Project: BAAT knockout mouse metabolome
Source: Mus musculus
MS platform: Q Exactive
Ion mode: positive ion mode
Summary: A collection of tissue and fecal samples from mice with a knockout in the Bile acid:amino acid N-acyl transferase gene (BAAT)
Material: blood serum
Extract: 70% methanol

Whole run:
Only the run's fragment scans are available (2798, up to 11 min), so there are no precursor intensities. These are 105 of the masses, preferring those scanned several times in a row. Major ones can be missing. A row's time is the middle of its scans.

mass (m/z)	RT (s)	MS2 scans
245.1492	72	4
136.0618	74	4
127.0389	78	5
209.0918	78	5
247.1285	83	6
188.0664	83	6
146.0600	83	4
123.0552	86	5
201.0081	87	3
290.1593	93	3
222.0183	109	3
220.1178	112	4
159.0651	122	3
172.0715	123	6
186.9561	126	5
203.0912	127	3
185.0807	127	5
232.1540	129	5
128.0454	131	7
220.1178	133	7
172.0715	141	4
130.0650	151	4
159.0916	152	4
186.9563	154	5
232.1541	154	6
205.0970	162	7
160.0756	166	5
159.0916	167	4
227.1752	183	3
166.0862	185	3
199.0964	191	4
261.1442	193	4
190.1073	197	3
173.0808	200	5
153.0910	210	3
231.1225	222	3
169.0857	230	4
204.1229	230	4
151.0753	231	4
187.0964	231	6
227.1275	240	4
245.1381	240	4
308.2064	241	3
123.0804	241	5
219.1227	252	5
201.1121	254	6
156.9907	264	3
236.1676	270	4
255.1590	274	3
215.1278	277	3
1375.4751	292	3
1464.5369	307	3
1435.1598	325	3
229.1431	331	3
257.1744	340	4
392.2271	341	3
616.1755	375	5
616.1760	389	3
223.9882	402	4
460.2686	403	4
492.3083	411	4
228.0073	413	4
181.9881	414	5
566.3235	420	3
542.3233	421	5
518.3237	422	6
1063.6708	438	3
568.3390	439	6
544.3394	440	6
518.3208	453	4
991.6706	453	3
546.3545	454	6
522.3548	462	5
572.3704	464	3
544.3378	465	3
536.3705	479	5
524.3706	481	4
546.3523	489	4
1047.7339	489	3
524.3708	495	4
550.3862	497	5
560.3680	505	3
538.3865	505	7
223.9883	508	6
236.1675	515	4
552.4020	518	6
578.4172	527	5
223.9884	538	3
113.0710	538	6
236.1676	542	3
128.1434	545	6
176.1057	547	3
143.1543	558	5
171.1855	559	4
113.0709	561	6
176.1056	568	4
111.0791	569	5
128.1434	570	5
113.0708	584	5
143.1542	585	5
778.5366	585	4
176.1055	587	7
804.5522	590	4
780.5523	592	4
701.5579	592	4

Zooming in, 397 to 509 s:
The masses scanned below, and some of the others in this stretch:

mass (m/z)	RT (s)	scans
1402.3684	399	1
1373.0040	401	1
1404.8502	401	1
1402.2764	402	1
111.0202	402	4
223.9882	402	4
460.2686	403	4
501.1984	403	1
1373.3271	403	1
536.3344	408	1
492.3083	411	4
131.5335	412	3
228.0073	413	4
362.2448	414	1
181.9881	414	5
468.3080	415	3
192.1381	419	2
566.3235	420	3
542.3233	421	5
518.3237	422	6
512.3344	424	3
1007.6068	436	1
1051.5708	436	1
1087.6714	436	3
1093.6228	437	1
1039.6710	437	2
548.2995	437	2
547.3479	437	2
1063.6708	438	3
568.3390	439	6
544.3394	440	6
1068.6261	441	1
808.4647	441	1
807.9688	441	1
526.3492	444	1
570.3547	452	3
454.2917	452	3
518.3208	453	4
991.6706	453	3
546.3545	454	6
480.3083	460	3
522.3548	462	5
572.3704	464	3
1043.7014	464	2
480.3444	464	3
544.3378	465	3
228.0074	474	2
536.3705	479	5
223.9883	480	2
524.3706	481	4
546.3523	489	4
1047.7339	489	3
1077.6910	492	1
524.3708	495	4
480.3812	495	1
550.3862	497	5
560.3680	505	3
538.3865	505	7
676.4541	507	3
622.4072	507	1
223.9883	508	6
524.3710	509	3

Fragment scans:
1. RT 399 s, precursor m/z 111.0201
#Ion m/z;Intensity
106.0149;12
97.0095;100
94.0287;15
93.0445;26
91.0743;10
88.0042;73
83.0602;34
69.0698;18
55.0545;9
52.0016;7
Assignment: Unknown.

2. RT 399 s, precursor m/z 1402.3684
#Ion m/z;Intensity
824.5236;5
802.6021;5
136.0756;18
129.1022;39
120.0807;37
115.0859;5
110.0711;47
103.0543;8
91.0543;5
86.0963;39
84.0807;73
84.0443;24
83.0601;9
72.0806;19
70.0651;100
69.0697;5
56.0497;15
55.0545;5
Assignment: Small ions: 136.0756 C8H10NO+, 129.1022 C6H13N2O+, 120.0807 C8H10N+, 115.0859 C5H11N2O+, 110.0711 C5H8N3+, 103.0543 C8H7+, 86.0963 C5H12N+, 84.0807 C5H10N+, 84.0443 C4H6NO+, 83.0601 C4H7N2+, 72.0806 C4H10N+, 70.0651 C4H8N+, 56.0497 C3H6N+, 55.0545 C4H7+. Possible markers: 136.0756 (tyrosine immonium), 120.0807 (phenylalanine immonium), 110.0711 (histidine immonium).

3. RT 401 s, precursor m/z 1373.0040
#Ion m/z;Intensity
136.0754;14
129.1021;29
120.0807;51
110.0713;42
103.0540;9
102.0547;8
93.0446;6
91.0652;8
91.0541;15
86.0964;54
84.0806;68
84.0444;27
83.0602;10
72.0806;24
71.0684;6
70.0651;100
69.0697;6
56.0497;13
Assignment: Small ions: 136.0754 C8H10NO+, 129.1021 C6H13N2O+, 120.0807 C8H10N+, 110.0713 C5H8N3+, 103.0540 C8H7+, 102.0547 C4H8NO2+, 93.0446 C5H5N2+, 91.0541 C7H7+, 86.0964 C5H12N+, 84.0806 C5H10N+, 84.0444 C4H6NO+, 83.0602 C4H7N2+, 72.0806 C4H10N+, 70.0651 C4H8N+, 69.0697 C5H9+, 56.0497 C3H6N+. Possible markers: 120.0807 (phenylalanine immonium), 110.0713 (histidine immonium), 91.0541 (benzyl or tropylium).

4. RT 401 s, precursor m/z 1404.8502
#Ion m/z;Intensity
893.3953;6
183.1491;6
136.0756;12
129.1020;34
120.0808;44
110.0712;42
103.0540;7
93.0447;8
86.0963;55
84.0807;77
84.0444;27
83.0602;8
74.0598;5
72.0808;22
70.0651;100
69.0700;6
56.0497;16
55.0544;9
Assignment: Small ions: 136.0756 C8H10NO+, 129.1020 C6H13N2O+, 120.0808 C8H10N+, 110.0712 C5H8N3+, 103.0540 C8H7+, 93.0447 C5H5N2+, 86.0963 C5H12N+, 84.0807 C5H10N+, 84.0444 C4H6NO+, 83.0602 C4H7N2+, 74.0598 C3H8NO+, 72.0808 C4H10N+, 70.0651 C4H8N+, 69.0700 C5H9+, 56.0497 C3H6N+, 55.0544 C4H7+. Possible markers: 120.0808 (phenylalanine immonium), 110.0712 (histidine immonium), 86.0963 (leucine or isoleucine immonium).

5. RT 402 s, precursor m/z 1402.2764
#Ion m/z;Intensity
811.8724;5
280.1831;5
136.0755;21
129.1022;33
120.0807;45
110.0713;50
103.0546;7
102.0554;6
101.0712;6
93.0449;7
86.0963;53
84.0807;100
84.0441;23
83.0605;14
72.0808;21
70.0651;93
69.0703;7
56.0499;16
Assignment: Small ions: 136.0755 C8H10NO+, 129.1022 C6H13N2O+, 120.0807 C8H10N+, 110.0713 C5H8N3+, 103.0546 C8H7+, 102.0554 C4H8NO2+, 101.0712 C4H9N2O+, 93.0449 C5H5N2+, 86.0963 C5H12N+, 84.0807 C5H10N+, 84.0441 C4H6NO+, 83.0605 C4H7N2+, 72.0808 C4H10N+, 70.0651 C4H8N+, 69.0703 C5H9+, 56.0499 C3H6N+. Possible markers: 136.0755 (tyrosine immonium), 120.0807 (phenylalanine immonium), 110.0713 (histidine immonium).

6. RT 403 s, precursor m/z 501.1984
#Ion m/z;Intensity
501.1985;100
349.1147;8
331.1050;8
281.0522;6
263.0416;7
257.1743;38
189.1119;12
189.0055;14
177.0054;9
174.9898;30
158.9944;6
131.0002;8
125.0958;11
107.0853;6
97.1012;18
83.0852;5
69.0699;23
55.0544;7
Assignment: Small ions: 125.0958 C8H13O+, 107.0853 C8H11+, 97.1012 C7H13+, 83.0852 C6H11+, 69.0699 C5H9+, 55.0544 C4H7+.

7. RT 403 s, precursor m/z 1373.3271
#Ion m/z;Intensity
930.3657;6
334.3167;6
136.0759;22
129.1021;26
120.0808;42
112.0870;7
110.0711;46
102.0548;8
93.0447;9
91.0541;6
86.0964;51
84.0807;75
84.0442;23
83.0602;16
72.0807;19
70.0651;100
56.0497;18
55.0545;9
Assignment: Small ions: 136.0759 C8H10NO+, 129.1021 C6H13N2O+, 120.0808 C8H10N+, 112.0870 C5H10N3+, 110.0711 C5H8N3+, 102.0548 C4H8NO2+, 93.0447 C5H5N2+, 91.0541 C7H7+, 86.0964 C5H12N+, 84.0807 C5H10N+, 84.0442 C4H6NO+, 83.0602 C4H7N2+, 72.0807 C4H10N+, 70.0651 C4H8N+, 56.0497 C3H6N+, 55.0545 C4H7+. Possible markers: 136.0759 (tyrosine immonium), 120.0808 (phenylalanine immonium), 110.0711 (histidine immonium).

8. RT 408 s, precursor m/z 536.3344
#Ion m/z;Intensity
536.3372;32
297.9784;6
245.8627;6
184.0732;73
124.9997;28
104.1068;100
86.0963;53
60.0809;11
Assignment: Tentatively the lipid LPC 18:2;O (C26H50NO8P, [M+H]+). Confidence 0.94.
Peak assignments: 536.3372: C26H51NO8P+ (precursor); 184.0732: C5H15NO4P+; 124.9997: C2H6O4P+; 104.1068: C5H14NO+; 86.0963: C5H12N+; 60.0809: C3H10N+

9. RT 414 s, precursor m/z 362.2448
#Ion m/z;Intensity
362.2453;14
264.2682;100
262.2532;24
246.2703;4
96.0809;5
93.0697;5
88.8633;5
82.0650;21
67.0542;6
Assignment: Probably SPBP 18:1;O2, C18H38NO5P, as [M+H-H2O]+. Confidence 0.82.
Peak assignments: 362.2453: C18H37NO4P+ (precursor); 264.2682: C18H34N+ (loss of H3PO4); 262.2532: C18H32N+; 96.0809: C6H10N+; 93.0697: C7H9+; 82.0650: C5H8N+; 67.0542: C5H7+

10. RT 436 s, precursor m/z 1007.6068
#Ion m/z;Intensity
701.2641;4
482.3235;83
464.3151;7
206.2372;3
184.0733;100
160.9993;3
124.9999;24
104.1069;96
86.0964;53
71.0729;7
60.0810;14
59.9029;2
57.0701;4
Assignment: Probably LPE 20:3, C25H46NO7P, as [2M+H]+. Another ion of the same compound would help confirm this. Confidence 0.81.
Peak assignments: 482.3235: C23H49NO7P+; 464.3151: C30H42NO3+; 184.0733: C5H15NO4P+; 124.9999: C2H6O4P+; 104.1069: C5H14NO+; 86.0964: C5H12N+; 60.0810: C3H10N+

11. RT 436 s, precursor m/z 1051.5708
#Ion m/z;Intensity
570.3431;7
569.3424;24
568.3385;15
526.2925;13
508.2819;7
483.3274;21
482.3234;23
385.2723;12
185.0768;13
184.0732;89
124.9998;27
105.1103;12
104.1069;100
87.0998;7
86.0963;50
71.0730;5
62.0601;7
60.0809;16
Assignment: Small ions: 104.1069 C5H14NO+, 86.0963 C5H12N+, 62.0601 C2H8NO+, 60.0809 C3H10N+. Possible markers: 104.1069 (choline).

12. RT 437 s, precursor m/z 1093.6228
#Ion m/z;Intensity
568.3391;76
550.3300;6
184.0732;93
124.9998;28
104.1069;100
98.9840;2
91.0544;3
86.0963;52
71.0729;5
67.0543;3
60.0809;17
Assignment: Small ions: 104.1069 C5H14NO+, 86.0963 C5H12N+, 60.0809 C3H10N+. Possible markers: 104.1069 (choline).

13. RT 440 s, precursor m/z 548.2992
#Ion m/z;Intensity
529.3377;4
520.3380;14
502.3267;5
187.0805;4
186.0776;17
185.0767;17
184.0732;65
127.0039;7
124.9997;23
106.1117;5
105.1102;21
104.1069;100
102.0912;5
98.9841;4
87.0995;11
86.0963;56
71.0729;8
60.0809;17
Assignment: Small ions: 104.1069 C5H14NO+, 86.0963 C5H12N+, 60.0809 C3H10N+. Possible markers: 104.1069 (choline).

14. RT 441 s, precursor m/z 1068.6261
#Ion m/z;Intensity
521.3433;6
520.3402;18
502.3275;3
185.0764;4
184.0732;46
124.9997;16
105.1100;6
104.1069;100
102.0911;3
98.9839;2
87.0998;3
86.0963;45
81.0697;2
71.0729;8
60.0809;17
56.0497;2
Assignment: Small ions: 104.1069 C5H14NO+, 86.0963 C5H12N+, 60.0809 C3H10N+. Possible markers: 104.1069 (choline).

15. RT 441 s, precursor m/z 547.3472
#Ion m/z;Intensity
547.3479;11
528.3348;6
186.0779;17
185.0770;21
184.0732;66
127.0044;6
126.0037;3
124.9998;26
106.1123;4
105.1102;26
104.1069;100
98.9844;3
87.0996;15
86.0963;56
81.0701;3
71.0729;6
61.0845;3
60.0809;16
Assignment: Small ions: 104.1069 C5H14NO+, 86.0963 C5H12N+, 60.0809 C3H10N+. Possible markers: 104.1069 (choline).

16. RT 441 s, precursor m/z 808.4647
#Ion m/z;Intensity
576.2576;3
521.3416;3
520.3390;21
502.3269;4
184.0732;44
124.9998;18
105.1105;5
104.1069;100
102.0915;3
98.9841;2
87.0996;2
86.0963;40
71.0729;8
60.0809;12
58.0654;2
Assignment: Small ions: 104.1069 C5H14NO+, 86.0963 C5H12N+, 60.0809 C3H10N+. Possible markers: 104.1069 (choline).

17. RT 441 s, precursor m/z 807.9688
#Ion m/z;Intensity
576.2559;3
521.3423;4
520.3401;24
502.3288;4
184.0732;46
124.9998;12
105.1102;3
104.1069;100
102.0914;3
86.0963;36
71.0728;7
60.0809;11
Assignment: Small ions: 104.1069 C5H14NO+, 86.0963 C5H12N+, 60.0809 C3H10N+. Possible markers: 104.1069 (choline).

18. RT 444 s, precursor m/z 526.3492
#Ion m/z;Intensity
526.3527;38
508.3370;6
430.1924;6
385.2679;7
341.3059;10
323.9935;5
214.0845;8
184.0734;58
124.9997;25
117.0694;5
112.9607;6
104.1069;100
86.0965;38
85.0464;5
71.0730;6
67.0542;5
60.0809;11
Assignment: Tentatively the lipid LPC 17:0;O (C25H52NO8P, [M+H]+). Confidence 0.85.
Peak assignments: 526.3527: C25H53NO8P+ (precursor); 341.3059: C21H41O3+; 214.0845: C6H17NO5P+; 184.0734: C5H15NO4P+; 124.9997: C2H6O4P+; 117.0694: C9H9+; 104.1069: C5H14NO+; 86.0965: C5H12N+; 67.0542: C5H7+; 60.0809: C3H10N+

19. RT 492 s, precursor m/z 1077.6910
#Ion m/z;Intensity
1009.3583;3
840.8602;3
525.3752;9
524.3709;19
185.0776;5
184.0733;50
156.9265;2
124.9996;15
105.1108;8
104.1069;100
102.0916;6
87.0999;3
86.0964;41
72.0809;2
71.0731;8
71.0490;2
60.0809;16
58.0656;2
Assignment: Small ions: 104.1069 C5H14NO+, 102.0916 C5H12NO+, 86.0964 C5H12N+, 60.0809 C3H10N+. Possible markers: 104.1069 (choline).

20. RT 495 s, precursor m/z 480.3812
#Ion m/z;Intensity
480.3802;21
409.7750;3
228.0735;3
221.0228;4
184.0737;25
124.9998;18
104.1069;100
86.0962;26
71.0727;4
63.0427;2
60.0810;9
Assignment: Tentatively 2-hydroxyicosyl 2-(trimethylazaniumyl)ethyl phosphate, CCCCCCCCCCCCCCCCCCC(O)COP(=O)([O-])OCC[N+](C)(C)C or a related isomer (C25H54NO5P, [M+H]+). Confidence 0.51.
Chance of each structure: 0.38 2-hydroxyicosyl 2-(trimethylazaniumyl)ethyl phosphate, CCCCCCCCCCCCCCCCCCC(O)COP(=O)([O-])OCC[N+](C)(C)C as [M+H]+; 0.06 CCCCCCCCCCCCCCCCOCC(CP(=O)(O)OCC[N+](C)(C)C)OC as [M+H]+; 0.05 CCCCCCCCCCCCCCCCCC(CO)COP(=O)(O)OCC[N+](C)(C)C as [M+H]+; 0.03 CC(C)CCCCCCCCCCCCCCC(CO)COP(=O)(O)OCC[N+](C)(C)C as [M+H]+; 0.03 CCCCCCCCCCCCCCCCCC(COP(=O)([O-])OCC[N+](C)(C)C)OC as [M+H]+ (in silico); 0.45 not listed
Peak assignments: 480.3802: C25H55NO5P+ (precursor); 184.0737: C5H15NO4P+; 124.9998: C2H6O4P+; 104.1069: C5H14NO+; 86.0962: C5H12N+; 60.0810: C3H10N+

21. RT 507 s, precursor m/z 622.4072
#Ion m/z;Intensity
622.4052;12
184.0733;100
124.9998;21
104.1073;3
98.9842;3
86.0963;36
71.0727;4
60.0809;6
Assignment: Probably PC 23:1;O, C31H60NO9P, as [M+H]+. Confidence 0.78.
Peak assignments: 622.4052: C31H61NO9P+ (precursor); 184.0733: C5H15NO4P+; 124.9998: C2H6O4P+; 86.0963: C5H12N+; 60.0809: C3H10N+

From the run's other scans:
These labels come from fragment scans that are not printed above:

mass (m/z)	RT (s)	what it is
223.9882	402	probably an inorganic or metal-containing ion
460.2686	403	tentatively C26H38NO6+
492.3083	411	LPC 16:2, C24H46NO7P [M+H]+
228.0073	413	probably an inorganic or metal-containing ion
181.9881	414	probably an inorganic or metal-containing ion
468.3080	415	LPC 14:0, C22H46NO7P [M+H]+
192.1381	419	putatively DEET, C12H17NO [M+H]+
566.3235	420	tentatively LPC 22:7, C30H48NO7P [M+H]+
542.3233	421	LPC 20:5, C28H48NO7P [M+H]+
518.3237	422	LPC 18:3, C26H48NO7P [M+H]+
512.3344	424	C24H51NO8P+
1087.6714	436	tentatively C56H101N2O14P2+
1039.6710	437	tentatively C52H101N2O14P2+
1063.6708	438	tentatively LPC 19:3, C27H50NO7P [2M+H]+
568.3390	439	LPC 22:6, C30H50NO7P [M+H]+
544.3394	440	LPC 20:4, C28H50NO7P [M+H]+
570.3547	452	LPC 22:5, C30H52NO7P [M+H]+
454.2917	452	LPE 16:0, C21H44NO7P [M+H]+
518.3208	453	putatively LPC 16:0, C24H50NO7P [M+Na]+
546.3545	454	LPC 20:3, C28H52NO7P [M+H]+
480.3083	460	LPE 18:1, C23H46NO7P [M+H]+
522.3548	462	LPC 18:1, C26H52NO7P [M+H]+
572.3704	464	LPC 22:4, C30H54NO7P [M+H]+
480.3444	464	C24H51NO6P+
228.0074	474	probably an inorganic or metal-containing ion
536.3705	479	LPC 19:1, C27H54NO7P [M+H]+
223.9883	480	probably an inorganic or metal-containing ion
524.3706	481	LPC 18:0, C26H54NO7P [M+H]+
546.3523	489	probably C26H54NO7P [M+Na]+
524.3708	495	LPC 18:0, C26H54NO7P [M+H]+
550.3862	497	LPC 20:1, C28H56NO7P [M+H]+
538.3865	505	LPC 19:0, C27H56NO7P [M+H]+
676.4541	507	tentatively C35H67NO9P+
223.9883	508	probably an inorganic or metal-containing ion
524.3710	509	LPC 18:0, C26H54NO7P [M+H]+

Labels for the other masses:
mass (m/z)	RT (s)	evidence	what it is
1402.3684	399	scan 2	not assigned
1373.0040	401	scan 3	not assigned
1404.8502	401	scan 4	not assigned
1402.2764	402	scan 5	not assigned
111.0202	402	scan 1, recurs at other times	not assigned (perhaps background, or a peak's tail)
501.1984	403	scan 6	not assigned
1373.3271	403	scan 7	not assigned
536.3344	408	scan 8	tentatively LPC 18:2;O, C26H50NO8P [M+H]+
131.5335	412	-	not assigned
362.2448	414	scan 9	likely SPBP 18:1;O2, C18H38NO5P [M+H-H2O]+
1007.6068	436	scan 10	likely LPE 20:3, C25H46NO7P [2M+H]+
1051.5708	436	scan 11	not assigned
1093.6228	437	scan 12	not assigned
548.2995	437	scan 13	not assigned
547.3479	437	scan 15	not assigned
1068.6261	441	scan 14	not assigned
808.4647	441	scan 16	not assigned
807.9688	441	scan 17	not assigned
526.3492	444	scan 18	tentatively LPC 17:0;O, C25H52NO8P [M+H]+
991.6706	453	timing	probably [2M+H]+ of the molecule that gives 518.3208 (putatively LPC 16:0)
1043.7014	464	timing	probably [2M+H]+ of the molecule that gives 522.3548 (LPC 18:1)
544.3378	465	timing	probably [M+Na]+ of the molecule that gives 522.3548 (LPC 18:1)
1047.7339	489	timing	probably [2M+H]+ of the molecule that gives 546.3523 (C26H54NO7P)
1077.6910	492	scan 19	not assigned
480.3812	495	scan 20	tentatively 2-hydroxyicosyl 2-(trimethylazaniumyl)ethyl phosphate or an isomer, C25H54NO5P [M+H]+
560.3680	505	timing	probably [M+Na]+ of the molecule that gives 538.3865 (LPC 19:0)
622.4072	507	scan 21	likely PC 23:1;O, C31H60NO9P [M+H]+

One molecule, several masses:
- At 453 s, 2 masses probably come from one molecule, putatively LPC 16:0 (C24H50NO7P): 518.3208 [M+Na]+ and 991.6706 [2M+H]+.
- At 462 s, 3 masses probably come from one molecule, LPC 18:1 (C26H52NO7P): 522.3548 [M+H]+, 544.3378 [M+Na]+ and 1043.7014 [2M+H]+.
- At 489 s, 2 masses probably come from one molecule, C26H54NO7P: 546.3523 [M+Na]+ and 1047.7339 [2M+H]+.
- At 505 s, 2 masses probably come from one molecule, LPC 19:0 (C27H56NO7P): 538.3865 [M+H]+ and 560.3680 [M+Na]+.